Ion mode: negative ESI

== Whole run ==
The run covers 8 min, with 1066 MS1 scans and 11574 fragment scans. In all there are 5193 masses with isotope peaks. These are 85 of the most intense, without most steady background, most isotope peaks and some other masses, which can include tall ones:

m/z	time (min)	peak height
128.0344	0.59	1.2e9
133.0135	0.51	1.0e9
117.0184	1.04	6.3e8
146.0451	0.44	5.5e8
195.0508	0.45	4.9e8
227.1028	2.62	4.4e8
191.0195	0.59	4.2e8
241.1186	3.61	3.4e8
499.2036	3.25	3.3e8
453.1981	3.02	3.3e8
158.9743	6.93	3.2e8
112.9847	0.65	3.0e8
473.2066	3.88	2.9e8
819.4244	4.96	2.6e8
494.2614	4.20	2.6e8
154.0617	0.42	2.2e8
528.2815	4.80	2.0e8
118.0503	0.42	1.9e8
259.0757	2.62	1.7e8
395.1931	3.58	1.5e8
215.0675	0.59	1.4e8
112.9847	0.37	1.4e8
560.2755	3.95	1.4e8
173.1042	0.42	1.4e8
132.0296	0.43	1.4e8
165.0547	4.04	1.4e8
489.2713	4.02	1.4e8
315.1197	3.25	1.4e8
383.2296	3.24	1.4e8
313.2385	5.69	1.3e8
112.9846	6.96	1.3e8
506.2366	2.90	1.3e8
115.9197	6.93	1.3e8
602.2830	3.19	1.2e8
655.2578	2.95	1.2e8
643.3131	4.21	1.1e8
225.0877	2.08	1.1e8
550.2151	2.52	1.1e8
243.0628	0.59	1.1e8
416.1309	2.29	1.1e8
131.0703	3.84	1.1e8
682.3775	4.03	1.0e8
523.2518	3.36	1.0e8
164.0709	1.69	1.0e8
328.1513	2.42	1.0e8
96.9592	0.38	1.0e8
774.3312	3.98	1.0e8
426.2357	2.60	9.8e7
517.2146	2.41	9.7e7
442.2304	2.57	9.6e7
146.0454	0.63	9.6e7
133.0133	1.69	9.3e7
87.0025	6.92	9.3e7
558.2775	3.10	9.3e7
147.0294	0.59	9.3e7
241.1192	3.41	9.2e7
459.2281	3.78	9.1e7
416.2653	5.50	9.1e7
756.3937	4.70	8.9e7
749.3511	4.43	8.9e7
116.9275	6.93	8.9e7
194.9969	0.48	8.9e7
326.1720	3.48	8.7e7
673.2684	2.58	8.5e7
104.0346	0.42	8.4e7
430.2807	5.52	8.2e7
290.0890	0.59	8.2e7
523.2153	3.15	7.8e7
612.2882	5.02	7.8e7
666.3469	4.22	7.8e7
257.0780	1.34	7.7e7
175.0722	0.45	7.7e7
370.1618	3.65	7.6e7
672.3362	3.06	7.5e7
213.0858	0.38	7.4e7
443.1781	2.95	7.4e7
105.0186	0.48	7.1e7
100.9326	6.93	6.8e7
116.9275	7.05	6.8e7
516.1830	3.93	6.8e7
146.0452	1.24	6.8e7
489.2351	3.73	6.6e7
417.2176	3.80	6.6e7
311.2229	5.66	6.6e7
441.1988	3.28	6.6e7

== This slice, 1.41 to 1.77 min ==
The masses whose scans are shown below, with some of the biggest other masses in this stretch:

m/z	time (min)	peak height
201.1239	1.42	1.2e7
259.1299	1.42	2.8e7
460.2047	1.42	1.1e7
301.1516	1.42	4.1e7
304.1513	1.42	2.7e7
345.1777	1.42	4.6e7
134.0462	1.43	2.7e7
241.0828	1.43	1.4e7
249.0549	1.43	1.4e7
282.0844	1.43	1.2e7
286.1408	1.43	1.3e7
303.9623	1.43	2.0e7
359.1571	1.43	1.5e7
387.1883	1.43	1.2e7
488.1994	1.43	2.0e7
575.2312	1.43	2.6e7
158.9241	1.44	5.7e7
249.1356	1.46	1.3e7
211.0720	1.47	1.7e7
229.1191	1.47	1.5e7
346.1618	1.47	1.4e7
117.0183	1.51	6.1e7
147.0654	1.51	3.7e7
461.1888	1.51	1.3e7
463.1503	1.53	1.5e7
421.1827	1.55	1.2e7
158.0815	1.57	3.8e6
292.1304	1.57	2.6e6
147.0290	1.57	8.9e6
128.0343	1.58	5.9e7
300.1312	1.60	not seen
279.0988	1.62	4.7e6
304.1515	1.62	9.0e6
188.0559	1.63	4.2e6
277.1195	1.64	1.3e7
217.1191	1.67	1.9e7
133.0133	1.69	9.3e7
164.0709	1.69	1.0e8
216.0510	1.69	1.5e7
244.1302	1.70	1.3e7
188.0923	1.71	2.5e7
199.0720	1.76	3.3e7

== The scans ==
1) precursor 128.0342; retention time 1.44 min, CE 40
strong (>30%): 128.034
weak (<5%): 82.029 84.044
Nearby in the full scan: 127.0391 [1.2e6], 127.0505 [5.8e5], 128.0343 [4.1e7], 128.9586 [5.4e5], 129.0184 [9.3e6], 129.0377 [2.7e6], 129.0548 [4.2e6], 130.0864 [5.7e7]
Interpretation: Composition C5H6NO3-; not identified further. Likely class: Carboxylic acids and derivatives.
Peak formulas, by exact mass:
82.029 C4H4NO- loss of CH2O2
84.044 C4H6NO- loss of CO2
128.034 C5H6NO3- (precursor)

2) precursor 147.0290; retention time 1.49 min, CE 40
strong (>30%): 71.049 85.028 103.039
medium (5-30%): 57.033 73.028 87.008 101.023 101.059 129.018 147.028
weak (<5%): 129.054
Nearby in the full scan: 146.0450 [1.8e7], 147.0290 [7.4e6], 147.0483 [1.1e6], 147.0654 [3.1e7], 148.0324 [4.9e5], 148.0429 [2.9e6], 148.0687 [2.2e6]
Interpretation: Composition C5H7O5-; not identified further.
Peak formulas, by exact mass:
57.033 C3H5O- loss of C2H2O4
73.028 C3H5O2- loss of C2H2O3
85.028 C4H5O2- loss of CH2O3
87.008 C3H3O3- loss of C2H4O2
101.023 C4H5O3- loss of CH2O2
103.039 C4H7O3- loss of CO2
129.018 C5H5O4- loss of H2O
147.028 C5H7O5- (precursor)

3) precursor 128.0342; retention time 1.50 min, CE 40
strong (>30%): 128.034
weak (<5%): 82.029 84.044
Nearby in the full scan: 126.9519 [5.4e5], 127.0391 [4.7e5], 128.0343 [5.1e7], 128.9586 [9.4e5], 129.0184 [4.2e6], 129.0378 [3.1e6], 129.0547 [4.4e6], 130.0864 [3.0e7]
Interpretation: Composition C5H6NO3-; not identified further. Likely class: Carboxylic acids and derivatives.
Peak formulas, by exact mass:
82.029 C4H4NO- loss of CH2O2
84.044 C4H6NO- loss of CO2
128.034 C5H6NO3- (precursor)

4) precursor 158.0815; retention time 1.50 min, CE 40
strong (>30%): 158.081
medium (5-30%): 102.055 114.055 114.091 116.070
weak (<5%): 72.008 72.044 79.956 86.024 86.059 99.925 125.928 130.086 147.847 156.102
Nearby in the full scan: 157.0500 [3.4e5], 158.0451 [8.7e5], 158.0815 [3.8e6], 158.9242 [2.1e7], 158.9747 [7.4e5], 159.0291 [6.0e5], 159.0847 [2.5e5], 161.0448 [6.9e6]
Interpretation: Composition C7H12NO3-; not identified further.
Peak formulas, by exact mass:
72.008 C2H2NO2- loss of C5H10O
72.044 C3H6NO- loss of C4H6O2
86.024 C3H4NO2- loss of C4H8O
86.059 C4H8NO- loss of C3H4O2
102.055 C4H8NO2- loss of C3H4O
114.055 C5H8NO2- loss of C2H4O
114.091 C6H12NO- loss of CO2
116.070 C5H10NO2- loss of C2H2O
130.086 C6H12NO2- loss of CO
158.081 C7H12NO3- (precursor)

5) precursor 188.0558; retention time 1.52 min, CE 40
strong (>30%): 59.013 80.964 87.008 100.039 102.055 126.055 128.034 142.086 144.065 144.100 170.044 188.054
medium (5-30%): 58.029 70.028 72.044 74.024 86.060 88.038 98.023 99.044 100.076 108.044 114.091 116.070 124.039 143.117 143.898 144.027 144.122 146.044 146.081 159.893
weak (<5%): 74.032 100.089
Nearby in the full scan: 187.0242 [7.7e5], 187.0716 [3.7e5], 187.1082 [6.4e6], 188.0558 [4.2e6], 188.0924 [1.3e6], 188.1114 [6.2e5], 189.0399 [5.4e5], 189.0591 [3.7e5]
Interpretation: Composition C7H10NO5-; not identified further. Likely class: Carboxylic acids and derivatives.
Peak formulas, by exact mass:
58.029 C2H4NO-
59.013 C2H3O2-
70.028 C3H4NO-
72.044 C3H6NO-
74.024 C2H4NO2-
86.060 C4H8NO-
87.008 C3H3O3-
88.038 C3H6NO2-
98.023 C4H4NO2- loss of C3H6O3
99.044 C5H7O2- loss of C2H3NO3
100.039 C4H6NO2- loss of C3H4O3
100.076 C5H10NO- loss of C2O4
102.055 C4H8NO2- loss of C3H2O3
108.044 C6H6NO- loss of CH4O4
116.070 C5H10NO2- loss of C2O3
124.039 C6H6NO2- loss of CH2O2 + H2O
126.055 C6H8NO2- loss of CH2O3
128.034 C5H6NO3- loss of C2H4O2
144.065 C6H10NO3- loss of CO2
146.044 C5H8NO4- loss of C2H2O
170.044 C7H8NO4- loss of H2O
188.054 C7H10NO5- (precursor)

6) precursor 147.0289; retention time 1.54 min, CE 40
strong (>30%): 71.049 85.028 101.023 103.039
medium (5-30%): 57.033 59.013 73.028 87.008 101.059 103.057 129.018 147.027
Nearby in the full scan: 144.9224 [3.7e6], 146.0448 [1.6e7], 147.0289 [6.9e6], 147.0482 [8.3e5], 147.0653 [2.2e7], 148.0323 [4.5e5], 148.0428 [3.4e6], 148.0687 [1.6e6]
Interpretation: Composition C5H7O5-; not identified further.
Peak formulas, by exact mass:
57.033 C3H5O- loss of C2H2O4
59.013 C2H3O2- loss of C3H4O3
73.028 C3H5O2- loss of C2H2O3
85.028 C4H5O2- loss of CH2O3
87.008 C3H3O3- loss of C2H4O2
101.023 C4H5O3- loss of CH2O2
103.039 C4H7O3- loss of CO2
129.018 C5H5O4- loss of H2O
147.027 C5H7O5- (precursor)

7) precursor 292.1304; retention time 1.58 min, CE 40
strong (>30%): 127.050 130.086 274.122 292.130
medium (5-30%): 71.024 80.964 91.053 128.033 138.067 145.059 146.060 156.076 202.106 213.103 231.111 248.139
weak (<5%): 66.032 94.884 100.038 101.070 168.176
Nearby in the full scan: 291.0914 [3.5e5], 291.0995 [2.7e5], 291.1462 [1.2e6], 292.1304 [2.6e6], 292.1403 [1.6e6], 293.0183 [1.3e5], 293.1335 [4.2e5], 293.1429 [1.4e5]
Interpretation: [M-H]- of C14H19N3O4; probably Phe-Gln, NC(=O)CCC(NC(=O)C(N)Cc1ccccc1)C(=O)O or a near isomer.
Peak formulas, by exact mass:
71.024 C2H3N2O-
91.053 C7H7-
101.070 C4H9N2O-
127.050 C5H7N2O2-
128.033 C5H6NO3-
130.086 C6H12NO2-
145.059 C5H9N2O3-
146.060 C9H8NO-
156.076 C6H10N3O2-
213.103 C13H13N2O- loss of CH5NO3
231.111 C13H15N2O2- loss of CH3NO2
248.139 C13H18N3O2- loss of CO2
292.130 C14H18N3O4- (precursor)

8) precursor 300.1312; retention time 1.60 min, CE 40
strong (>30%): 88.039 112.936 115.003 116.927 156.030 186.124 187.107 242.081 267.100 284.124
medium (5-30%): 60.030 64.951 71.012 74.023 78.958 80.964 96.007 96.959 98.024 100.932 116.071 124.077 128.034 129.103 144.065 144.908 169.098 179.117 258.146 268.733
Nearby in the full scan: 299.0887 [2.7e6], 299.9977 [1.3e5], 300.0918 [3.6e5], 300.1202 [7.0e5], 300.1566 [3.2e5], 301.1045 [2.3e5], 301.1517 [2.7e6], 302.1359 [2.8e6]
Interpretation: Low-mass fragments fit 144.065 C6H10NO3-, 116.071 C5H10NO2-, 98.024 C4H4NO2-, 88.039 C3H6NO2-, 74.023 C2H4NO2-, 71.012 C3H3O2-. Often a marker: 74.023 (glycinate); isomers are possible.

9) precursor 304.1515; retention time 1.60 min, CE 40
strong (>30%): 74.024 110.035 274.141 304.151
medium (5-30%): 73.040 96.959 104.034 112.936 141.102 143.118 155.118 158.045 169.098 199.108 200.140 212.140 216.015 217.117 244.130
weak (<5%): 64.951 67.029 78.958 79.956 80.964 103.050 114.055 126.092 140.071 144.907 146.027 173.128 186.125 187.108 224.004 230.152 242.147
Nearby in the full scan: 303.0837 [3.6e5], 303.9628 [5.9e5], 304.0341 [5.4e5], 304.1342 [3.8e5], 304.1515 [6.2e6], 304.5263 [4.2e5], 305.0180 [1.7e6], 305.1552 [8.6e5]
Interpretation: Composition C12H22N3O6-; not identified further. Likely class: Carboxylic acids and derivatives. Another ion of the same compound would help confirm this.
Peak formulas, by exact mass:
67.029 C3H3N2-
73.040 C2H5N2O-
74.024 C2H4NO2-
103.050 C3H7N2O2-
104.034 C3H6NO3-
110.035 C4H4N3O-
114.055 C5H8NO2-
126.092 C7H12NO-
140.071 C7H10NO2-
141.102 C7H13N2O-
143.118 C7H15N2O-
155.118 C8H15N2O-
158.045 C6H8NO4-
169.098 C8H13N2O2-
173.128 C8H17N2O2-
187.108 C8H15N2O3-
199.108 C9H15N2O3-
200.140 C9H18N3O2-
212.140 C10H18N3O2- loss of C2H4O4
217.117 C9H17N2O4- loss of C3H5NO2
242.147 C11H20N3O3- loss of CH2O3
274.141 C11H20N3O5- loss of CH2O
304.151 C12H22N3O6- (precursor)

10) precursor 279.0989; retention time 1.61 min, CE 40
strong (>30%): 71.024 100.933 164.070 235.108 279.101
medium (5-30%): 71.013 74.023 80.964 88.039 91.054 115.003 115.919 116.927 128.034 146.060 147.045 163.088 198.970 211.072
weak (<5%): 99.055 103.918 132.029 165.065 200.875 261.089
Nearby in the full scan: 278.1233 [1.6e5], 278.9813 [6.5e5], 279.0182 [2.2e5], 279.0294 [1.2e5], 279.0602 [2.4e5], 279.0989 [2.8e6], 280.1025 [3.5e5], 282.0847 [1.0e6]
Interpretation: Neutral losses: CO2 to 235.108. Low-mass fragments fit 128.034 C5H6NO3-, 115.003 C4H3O4-, 88.039 C3H6NO2-, 74.023 C2H4NO2-, 71.024 C2H3N2O-, 71.013 C3H3O2-. Often a marker: 74.023 (glycinate); isomers are possible.

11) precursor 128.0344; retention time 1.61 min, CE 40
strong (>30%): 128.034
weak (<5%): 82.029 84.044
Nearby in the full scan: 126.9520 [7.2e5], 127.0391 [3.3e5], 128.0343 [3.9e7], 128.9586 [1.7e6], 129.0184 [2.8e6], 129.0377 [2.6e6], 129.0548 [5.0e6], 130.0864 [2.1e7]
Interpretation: Composition C5H6NO3-; not identified further. Likely class: Carboxylic acids and derivatives.
Peak formulas, by exact mass:
82.029 C4H4NO- loss of CH2O2
84.044 C4H6NO- loss of CO2
128.034 C5H6NO3- (precursor)

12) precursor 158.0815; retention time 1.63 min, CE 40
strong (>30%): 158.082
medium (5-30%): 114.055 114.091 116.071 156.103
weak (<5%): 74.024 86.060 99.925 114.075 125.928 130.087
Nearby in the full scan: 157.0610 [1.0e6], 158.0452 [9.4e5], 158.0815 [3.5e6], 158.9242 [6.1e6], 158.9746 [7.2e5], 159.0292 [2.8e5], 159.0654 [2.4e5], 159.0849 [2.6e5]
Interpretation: Composition C7H12NO3-; not identified further.
Peak formulas, by exact mass:
74.024 C2H4NO2- loss of C5H8O
86.060 C4H8NO- loss of C3H4O2
114.055 C5H8NO2- loss of C2H4O
114.091 C6H12NO- loss of CO2
116.071 C5H10NO2- loss of C2H2O
130.087 C6H12NO2- loss of CO
158.082 C7H12NO3- (precursor)

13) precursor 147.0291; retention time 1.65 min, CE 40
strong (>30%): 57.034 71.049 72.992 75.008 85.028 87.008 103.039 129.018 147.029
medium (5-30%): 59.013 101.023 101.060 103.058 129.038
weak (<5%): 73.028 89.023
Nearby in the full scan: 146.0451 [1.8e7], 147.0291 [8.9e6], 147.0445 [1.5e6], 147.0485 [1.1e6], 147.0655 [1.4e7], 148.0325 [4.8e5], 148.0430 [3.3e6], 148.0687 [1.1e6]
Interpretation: Composition C5H7O5-; not identified further.
Peak formulas, by exact mass:
57.034 C3H5O- loss of C2H2O4
59.013 C2H3O2- loss of C3H4O3
72.992 C2HO3- loss of C3H6O2
73.028 C3H5O2- loss of C2H2O3
75.008 C2H3O3- loss of C3H4O2
85.028 C4H5O2- loss of CH2O3
87.008 C3H3O3- loss of C2H4O2
89.023 C3H5O3- loss of C2H2O2
101.023 C4H5O3- loss of CH2O2
103.039 C4H7O3- loss of CO2
129.018 C5H5O4- loss of H2O
147.029 C5H7O5- (precursor)

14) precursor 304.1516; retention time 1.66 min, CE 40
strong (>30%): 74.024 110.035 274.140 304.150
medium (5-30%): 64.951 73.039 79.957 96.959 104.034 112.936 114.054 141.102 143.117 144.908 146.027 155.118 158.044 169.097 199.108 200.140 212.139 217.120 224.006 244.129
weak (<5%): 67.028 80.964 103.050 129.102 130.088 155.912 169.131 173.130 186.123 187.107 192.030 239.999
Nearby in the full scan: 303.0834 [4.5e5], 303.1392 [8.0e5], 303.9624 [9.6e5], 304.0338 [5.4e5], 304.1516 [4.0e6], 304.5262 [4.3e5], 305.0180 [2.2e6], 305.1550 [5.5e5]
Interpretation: Composition C12H22N3O6-; not identified further. Another ion of the same compound would help confirm this.
Peak formulas, by exact mass:
67.028 C3H3N2-
73.039 C2H5N2O-
74.024 C2H4NO2-
103.050 C3H7N2O2-
104.034 C3H6NO3-
110.035 C4H4N3O-
114.054 C5H8NO2-
129.102 C6H13N2O-
141.102 C7H13N2O-
143.117 C7H15N2O-
155.118 C8H15N2O-
158.044 C6H8NO4-
169.097 C8H13N2O2-
186.123 C8H16N3O2-
187.107 C8H15N2O3-
199.108 C9H15N2O3-
200.140 C9H18N3O2-
212.139 C10H18N3O2- loss of C2H4O4
244.129 C10H18N3O4- loss of C2H4O2
274.140 C11H20N3O5- loss of CH2O
304.150 C12H22N3O6- (precursor)

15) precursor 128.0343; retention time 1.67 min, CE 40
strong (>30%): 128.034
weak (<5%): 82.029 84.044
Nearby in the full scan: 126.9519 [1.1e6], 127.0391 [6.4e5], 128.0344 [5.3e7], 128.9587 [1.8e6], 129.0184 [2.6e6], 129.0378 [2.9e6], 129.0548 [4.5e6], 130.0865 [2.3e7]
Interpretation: Composition C5H6NO3-; not identified further. Likely class: Carboxylic acids and derivatives.
Peak formulas, by exact mass:
82.029 C4H4NO- loss of CH2O2
84.044 C4H6NO- loss of CO2
128.034 C5H6NO3- (precursor)

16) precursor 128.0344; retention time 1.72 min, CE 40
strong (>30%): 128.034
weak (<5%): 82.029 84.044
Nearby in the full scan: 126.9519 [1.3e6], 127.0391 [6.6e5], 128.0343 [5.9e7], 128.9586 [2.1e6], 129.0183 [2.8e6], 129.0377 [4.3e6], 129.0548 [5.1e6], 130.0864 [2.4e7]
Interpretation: Composition C5H6NO3-; not identified further.
Peak formulas, by exact mass:
82.029 C4H4NO- loss of CH2O2
84.044 C4H6NO- loss of CO2
128.034 C5H6NO3- (precursor)

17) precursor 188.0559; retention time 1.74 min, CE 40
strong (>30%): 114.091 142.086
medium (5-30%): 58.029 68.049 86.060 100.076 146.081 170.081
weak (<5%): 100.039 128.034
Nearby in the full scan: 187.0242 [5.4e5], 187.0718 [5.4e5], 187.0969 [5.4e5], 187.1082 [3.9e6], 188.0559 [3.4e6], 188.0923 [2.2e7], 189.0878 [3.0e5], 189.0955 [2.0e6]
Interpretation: Composition C7H10NO5-; not identified further. The spectrum may be mixed.

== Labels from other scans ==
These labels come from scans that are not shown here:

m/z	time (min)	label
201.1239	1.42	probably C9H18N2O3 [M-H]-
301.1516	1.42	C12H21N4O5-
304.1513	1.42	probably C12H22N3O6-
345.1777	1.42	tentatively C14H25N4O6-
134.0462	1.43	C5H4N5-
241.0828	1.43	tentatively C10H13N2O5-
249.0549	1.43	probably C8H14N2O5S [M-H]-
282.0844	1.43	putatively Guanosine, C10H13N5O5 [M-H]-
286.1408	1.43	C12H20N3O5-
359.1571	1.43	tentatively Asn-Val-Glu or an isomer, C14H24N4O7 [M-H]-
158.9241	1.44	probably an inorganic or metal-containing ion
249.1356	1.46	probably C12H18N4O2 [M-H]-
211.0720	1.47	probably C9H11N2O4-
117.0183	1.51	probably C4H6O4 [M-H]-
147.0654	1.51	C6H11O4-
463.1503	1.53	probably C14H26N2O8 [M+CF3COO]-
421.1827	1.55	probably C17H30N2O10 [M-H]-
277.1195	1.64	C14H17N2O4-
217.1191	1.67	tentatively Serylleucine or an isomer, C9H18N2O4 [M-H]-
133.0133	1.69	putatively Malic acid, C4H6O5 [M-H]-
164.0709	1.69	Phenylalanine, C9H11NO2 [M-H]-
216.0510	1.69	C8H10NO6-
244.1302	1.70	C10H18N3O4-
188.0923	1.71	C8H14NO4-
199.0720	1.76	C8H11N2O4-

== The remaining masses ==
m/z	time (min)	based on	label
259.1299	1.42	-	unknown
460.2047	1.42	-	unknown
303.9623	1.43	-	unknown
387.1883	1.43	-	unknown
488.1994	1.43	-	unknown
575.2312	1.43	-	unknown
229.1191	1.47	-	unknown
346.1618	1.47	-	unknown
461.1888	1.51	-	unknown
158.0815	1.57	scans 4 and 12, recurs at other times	C7H12NO3- (perhaps background, or a peak's tail)
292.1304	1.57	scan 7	likely Phe-Gln or an isomer, C14H19N3O4 [M-H]-
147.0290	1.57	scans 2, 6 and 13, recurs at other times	C5H7O5- (perhaps background, or a peak's tail)
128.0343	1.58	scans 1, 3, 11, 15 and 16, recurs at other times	C5H6NO3- (perhaps background, or a peak's tail)
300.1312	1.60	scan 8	unknown
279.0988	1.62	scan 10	unknown
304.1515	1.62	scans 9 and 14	probably C12H22N3O6-
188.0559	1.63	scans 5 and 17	C7H10NO5-